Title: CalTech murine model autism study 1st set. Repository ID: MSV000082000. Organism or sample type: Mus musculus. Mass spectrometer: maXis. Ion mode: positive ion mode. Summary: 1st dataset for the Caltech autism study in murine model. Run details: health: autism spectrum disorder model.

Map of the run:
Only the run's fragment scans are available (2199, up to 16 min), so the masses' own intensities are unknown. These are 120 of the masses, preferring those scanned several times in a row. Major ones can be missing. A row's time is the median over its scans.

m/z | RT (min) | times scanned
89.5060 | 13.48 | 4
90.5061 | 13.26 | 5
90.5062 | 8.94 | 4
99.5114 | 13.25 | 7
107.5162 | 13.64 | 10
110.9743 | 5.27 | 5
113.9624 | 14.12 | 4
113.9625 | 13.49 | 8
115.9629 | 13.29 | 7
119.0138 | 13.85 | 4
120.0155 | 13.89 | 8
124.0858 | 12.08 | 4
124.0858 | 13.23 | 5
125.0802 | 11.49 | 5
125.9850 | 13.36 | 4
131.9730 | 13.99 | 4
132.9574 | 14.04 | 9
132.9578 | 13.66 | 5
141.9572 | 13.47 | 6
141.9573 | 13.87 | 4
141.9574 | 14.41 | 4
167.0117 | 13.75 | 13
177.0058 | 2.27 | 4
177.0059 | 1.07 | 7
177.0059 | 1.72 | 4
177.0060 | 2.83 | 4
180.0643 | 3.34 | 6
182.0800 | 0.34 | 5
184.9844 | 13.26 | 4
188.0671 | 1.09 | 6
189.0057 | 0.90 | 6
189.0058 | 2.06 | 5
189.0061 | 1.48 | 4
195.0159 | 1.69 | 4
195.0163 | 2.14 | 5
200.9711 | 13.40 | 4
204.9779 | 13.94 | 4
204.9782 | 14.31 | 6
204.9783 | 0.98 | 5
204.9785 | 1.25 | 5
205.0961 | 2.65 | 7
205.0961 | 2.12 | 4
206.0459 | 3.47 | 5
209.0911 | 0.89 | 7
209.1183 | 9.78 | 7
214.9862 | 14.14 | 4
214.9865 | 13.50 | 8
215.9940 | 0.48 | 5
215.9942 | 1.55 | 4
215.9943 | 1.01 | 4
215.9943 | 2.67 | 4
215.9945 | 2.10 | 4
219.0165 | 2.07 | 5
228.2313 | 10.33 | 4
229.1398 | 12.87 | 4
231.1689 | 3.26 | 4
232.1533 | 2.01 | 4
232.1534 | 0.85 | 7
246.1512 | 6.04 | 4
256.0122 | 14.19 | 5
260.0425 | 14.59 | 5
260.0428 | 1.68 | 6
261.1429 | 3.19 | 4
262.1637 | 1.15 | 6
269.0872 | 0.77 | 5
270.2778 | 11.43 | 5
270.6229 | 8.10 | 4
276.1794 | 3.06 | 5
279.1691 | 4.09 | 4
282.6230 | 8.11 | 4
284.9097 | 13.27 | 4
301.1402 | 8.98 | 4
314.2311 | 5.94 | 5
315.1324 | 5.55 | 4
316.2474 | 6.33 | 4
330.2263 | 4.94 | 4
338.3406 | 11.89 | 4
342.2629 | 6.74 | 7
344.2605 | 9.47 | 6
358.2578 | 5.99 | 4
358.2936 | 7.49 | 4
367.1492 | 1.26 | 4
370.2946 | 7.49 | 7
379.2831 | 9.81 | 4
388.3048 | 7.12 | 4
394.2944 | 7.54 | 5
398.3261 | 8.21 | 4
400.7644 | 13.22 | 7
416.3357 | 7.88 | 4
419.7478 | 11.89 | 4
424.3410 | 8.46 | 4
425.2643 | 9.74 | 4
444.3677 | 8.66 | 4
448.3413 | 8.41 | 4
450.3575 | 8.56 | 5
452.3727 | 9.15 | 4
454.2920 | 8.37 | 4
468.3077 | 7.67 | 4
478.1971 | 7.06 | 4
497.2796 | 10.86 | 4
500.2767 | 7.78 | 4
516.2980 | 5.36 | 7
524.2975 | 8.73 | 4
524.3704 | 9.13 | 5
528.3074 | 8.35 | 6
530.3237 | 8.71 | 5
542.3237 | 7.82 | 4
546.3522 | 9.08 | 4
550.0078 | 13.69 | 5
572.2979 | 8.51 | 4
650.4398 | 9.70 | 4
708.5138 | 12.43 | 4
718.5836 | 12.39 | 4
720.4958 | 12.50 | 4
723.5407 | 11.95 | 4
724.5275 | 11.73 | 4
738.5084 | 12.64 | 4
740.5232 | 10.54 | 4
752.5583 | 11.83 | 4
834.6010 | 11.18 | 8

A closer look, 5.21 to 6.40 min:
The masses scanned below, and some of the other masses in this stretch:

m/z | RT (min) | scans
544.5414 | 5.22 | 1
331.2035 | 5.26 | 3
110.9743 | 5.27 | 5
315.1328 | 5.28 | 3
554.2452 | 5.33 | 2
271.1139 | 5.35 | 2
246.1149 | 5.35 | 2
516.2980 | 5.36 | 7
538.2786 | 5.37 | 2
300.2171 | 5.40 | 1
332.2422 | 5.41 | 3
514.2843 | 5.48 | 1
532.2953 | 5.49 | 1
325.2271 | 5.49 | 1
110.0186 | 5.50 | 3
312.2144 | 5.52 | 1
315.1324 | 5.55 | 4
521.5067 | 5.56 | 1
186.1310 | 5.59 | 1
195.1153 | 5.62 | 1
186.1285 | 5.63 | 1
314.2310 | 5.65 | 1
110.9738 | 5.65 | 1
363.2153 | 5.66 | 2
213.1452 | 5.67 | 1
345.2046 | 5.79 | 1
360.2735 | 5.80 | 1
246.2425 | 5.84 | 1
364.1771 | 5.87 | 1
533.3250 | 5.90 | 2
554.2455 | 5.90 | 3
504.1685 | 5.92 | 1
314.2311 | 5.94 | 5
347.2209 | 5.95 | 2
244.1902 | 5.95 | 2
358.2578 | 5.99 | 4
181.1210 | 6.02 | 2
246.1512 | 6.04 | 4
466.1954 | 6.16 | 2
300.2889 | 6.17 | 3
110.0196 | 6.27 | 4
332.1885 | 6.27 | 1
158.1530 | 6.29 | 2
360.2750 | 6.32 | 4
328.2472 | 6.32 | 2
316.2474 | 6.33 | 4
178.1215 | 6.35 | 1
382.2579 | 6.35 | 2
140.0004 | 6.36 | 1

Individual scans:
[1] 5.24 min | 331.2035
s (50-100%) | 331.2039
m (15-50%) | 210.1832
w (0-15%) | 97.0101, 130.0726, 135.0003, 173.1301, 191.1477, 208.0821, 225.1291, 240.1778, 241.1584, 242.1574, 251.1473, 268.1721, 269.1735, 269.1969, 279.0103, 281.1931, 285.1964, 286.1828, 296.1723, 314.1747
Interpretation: Composition C16H31N2O3S+; not identified further. Estimated probability 0.94. Class: Carboxylic acids and derivatives. This scan alone may not settle the call.
Fragment ions: 331.2039: C16H31N2O3S+ precursor; 286.1828: C15H28NO2S+ (CH3NO lost); 268.1721: C15H26NOS+ (CH5NO2 lost); 240.1778: C14H26NS+ (C2H5NO3 lost); 225.1291: C13H21OS+ (C3H10N2O2 lost); 210.1832: C13H24NO+ (C3H7NO2S lost); 97.0101: C5H5S+

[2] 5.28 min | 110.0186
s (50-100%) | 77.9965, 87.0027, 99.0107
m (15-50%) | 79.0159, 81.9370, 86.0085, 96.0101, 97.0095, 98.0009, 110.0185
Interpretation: Likely inorganic or metal-containing ion. Estimated probability 0.81.

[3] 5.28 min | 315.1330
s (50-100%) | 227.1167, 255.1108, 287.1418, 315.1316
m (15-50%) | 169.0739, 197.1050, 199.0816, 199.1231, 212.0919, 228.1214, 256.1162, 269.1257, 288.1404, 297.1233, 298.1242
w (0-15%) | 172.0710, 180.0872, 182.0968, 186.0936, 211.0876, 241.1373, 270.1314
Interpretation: Likely formula C17H18N2O4 ([M+H]+, ion C17H19N2O4+).

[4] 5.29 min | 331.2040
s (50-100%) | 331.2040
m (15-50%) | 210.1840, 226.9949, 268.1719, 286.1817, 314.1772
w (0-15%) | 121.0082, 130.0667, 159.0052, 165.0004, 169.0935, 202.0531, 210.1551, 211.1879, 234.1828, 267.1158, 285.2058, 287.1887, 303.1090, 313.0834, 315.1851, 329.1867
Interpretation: Composition C16H31N2O3S+; not identified further. This scan alone may not settle the call.

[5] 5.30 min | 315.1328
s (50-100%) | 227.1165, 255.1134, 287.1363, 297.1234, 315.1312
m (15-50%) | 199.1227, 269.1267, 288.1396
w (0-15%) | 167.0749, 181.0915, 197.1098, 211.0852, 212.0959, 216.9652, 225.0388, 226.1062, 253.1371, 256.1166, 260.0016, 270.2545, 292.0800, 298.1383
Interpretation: Likely formula C17H18N2O4 ([M+H]+, ion C17H19N2O4+). This scan alone may not settle the call. Estimated probability 0.78.
Chance of each structure for C17H18N2O4 [M+H]+: C=CC1=C(C)C(=O)NC1=Cc1[nH]c(C=O)c(CCC(=O)O)c1C: 0.17; C=CC1=C(C)C(=Cc2[nH]c(C=O)c(CCC(=O)O)c2C)NC1=O: 0.13; something else: 0.70
Fragment ions: 315.1312: C17H19N2O4+ precursor; 287.1363: C16H19N2O3+ (CO lost); 269.1267: C16H17N2O2+ (CH2O2 lost); 227.1165: C14H15N2O+ (C3H4O3 lost); 226.1062: C11H16NO4+ (C6H3N lost); 211.0852: C13H11N2O+ (C4H8O3 lost); 199.1227: C13H15N2+ (C4H4O4 lost)

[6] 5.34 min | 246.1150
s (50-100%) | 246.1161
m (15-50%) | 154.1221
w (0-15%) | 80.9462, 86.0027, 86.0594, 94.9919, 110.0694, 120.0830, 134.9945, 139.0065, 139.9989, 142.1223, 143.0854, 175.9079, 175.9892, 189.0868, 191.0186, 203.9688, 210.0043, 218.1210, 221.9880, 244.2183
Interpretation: Unknown.

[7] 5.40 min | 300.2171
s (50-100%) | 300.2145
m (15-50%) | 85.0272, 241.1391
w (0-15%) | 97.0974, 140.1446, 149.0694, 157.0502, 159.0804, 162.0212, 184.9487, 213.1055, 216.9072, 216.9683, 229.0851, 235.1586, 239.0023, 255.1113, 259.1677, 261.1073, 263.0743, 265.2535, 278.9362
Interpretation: Best ion formula, uncertain: C16H30NO4+. This scan alone may not settle the call.

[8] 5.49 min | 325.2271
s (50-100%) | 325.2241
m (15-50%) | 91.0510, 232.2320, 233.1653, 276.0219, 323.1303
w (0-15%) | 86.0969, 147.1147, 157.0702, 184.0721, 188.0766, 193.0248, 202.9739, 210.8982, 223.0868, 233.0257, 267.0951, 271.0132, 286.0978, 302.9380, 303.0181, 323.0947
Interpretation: Best ion formula, uncertain: C21H29N2O+. Much of the strong signal is not assigned to this ion.

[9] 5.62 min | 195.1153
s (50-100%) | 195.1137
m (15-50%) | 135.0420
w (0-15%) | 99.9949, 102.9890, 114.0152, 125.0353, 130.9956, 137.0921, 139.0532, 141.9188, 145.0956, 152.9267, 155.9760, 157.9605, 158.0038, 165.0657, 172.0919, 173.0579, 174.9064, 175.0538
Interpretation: Neutral losses: C4H8 to 139.0532.

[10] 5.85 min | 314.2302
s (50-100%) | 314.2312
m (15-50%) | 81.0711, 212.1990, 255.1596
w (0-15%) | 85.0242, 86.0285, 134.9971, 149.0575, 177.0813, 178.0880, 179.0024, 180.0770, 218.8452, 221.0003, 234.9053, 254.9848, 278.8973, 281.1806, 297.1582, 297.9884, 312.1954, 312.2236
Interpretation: Best ion formula, uncertain: C17H32NO4+. This scan alone may not settle the call.

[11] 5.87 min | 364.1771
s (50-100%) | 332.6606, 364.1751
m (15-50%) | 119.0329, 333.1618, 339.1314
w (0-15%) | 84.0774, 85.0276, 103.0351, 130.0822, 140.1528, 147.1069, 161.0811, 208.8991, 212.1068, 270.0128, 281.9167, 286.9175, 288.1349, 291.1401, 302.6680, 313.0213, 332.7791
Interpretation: Not annotated.

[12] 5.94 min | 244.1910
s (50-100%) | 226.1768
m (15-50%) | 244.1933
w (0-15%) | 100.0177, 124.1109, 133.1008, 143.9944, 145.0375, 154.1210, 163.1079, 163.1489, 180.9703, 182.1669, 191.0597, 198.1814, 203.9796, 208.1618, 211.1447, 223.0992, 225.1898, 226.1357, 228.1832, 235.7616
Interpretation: Best ion formula, uncertain: C13H26NO3+.

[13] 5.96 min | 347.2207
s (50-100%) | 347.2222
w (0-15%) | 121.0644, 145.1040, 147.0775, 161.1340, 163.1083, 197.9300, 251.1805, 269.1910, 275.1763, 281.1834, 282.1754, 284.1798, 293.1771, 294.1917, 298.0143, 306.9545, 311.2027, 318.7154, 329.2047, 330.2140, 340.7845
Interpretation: Not annotated.

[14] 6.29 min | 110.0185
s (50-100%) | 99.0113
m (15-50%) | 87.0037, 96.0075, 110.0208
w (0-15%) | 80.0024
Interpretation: Likely inorganic or metal-containing ion. This scan alone may not settle the call. Estimated probability 0.80.

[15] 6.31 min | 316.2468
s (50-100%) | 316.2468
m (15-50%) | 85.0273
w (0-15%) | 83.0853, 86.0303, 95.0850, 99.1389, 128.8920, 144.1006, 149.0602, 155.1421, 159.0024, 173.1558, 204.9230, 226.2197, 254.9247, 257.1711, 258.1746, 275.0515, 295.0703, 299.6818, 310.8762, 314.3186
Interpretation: Composition C17H34NO4+; not identified further. Estimated probability 0.97. Class: Fatty Acyls. This scan alone may not settle the call.
Fragment ions: 316.2468: C17H34NO4+ precursor; 155.1421: C10H19O+ (C7H15NO3 lost); 144.1006: C7H14NO2+ (C10H20O2 lost); 85.0273: C4H5O2+

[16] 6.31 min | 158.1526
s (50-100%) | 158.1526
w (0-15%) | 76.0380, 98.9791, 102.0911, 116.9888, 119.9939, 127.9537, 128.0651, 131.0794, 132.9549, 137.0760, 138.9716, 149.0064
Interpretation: Best ion formula, uncertain: C9H20NO+. This scan alone may not settle the call.

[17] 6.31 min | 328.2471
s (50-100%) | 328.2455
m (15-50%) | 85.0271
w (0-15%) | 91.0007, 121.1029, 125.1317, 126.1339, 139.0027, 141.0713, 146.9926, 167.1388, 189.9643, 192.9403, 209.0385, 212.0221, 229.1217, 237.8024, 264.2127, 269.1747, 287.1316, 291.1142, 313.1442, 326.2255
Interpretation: Composition C18H34NO4+; not identified further.

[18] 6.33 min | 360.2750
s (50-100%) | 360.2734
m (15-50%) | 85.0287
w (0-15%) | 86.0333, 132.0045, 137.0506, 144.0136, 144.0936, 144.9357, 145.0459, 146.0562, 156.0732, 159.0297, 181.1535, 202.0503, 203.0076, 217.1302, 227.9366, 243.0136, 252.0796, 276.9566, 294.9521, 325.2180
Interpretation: Best ion formula, uncertain: C19H38NO5+. This scan alone may not settle the call.

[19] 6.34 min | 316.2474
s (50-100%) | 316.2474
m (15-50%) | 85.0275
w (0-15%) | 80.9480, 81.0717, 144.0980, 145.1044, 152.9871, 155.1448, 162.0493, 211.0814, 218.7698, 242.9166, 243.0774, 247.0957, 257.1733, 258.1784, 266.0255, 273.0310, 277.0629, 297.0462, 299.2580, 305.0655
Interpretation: Best ion formula, uncertain: C17H34NO4+. Estimated probability 0.83. Class: Fatty Acyls. This scan alone may not settle the call.
Fragment ions: 316.2474: C17H34NO4+ precursor; 257.1733: C14H25O4+ (C3H9N lost); 85.0275: C4H5O2+

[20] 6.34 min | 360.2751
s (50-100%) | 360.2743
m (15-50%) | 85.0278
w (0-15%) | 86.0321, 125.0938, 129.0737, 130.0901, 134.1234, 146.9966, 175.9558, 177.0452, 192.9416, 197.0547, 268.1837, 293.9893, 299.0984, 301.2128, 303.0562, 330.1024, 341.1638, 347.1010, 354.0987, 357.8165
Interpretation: Best ion formula, uncertain: C19H38NO5+. This scan alone may not settle the call.

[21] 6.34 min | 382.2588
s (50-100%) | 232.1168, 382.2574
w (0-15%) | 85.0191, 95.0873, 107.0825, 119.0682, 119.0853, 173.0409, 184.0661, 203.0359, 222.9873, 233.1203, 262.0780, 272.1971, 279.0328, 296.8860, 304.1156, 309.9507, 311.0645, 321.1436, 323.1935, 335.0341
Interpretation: Best ion formula, uncertain: C21H36NO5+. This scan alone may not settle the call.

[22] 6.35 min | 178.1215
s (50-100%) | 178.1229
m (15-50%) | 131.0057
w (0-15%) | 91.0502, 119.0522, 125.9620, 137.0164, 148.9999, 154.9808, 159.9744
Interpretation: Best ion formula, uncertain: C11H16NO+. This scan alone may not settle the call.

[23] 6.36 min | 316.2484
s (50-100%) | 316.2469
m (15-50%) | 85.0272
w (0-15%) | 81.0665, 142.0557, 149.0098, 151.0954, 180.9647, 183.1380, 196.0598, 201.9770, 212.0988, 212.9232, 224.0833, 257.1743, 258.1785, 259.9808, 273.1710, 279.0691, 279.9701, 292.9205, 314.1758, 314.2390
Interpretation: Best ion formula, uncertain: C17H34NO4+. Estimated probability 0.84. Class: Fatty Acyls.
Fragment ions: 316.2469: C17H34NO4+ precursor; 257.1743: C14H25O4+ (C3H9N lost); 151.0954: C6H15O4+ (C11H19N lost); 85.0272: C4H5O2+

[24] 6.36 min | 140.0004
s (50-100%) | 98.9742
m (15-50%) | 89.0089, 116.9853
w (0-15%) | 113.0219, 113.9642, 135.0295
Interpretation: Likely inorganic or metal-containing ion. Estimated probability 0.80.

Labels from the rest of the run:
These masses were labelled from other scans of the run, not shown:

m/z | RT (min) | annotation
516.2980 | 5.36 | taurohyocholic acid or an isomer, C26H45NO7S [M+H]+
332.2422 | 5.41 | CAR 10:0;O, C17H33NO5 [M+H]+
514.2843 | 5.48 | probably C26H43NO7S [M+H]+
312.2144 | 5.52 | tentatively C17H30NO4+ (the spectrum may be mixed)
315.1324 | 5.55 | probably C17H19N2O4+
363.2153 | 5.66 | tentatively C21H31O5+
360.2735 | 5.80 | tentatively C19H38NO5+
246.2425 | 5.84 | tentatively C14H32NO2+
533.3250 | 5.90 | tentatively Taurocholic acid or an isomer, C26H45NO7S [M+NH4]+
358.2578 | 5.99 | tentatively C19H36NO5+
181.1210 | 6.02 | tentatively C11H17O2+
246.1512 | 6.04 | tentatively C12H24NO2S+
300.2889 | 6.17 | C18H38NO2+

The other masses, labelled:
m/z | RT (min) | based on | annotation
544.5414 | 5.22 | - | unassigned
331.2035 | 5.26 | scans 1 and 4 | probably C16H31N2O3S+
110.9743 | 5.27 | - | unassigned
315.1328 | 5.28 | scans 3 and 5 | probably C17H18N2O4 [M+H]+
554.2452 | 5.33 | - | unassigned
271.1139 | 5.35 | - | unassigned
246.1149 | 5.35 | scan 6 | unassigned
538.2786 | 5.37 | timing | probably [M+Na]+ of the molecule that gives 516.2980 (taurohyocholic acid or an isomer)
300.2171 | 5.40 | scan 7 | tentatively C16H30NO4+
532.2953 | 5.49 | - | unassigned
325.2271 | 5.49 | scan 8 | tentatively C21H29N2O+ (the spectrum may be mixed)
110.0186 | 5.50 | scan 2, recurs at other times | probably an inorganic or metal-containing ion (perhaps background, or a peak's tail)
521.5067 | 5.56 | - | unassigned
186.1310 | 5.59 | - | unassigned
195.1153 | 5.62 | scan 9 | unassigned
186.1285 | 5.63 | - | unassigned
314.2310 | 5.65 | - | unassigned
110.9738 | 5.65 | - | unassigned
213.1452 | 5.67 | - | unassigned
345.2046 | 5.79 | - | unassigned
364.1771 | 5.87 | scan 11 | unassigned
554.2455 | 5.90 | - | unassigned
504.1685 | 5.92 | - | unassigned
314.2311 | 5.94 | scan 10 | tentatively C17H32NO4+
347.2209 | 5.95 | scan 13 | unassigned
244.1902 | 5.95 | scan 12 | tentatively C13H26NO3+
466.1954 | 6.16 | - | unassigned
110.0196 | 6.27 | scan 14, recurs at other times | probably an inorganic or metal-containing ion (perhaps background, or a peak's tail)
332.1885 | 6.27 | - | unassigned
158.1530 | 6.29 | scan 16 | tentatively C9H20NO+
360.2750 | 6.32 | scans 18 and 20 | tentatively C19H38NO5+
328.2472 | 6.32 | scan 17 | probably C18H34NO4+
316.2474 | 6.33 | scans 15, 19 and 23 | probably C17H34NO4+
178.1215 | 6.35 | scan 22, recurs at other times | tentatively C11H16NO+ (perhaps background, or a peak's tail)
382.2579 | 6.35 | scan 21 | tentatively C21H36NO5+
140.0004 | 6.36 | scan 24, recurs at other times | probably an inorganic or metal-containing ion (perhaps background, or a peak's tail)

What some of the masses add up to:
- At 5.36 min, 2 masses probably come from one molecule, taurohyocholic acid or an isomer (C26H45NO7S): 516.2980 [M+H]+ and 538.2786 [M+Na]+.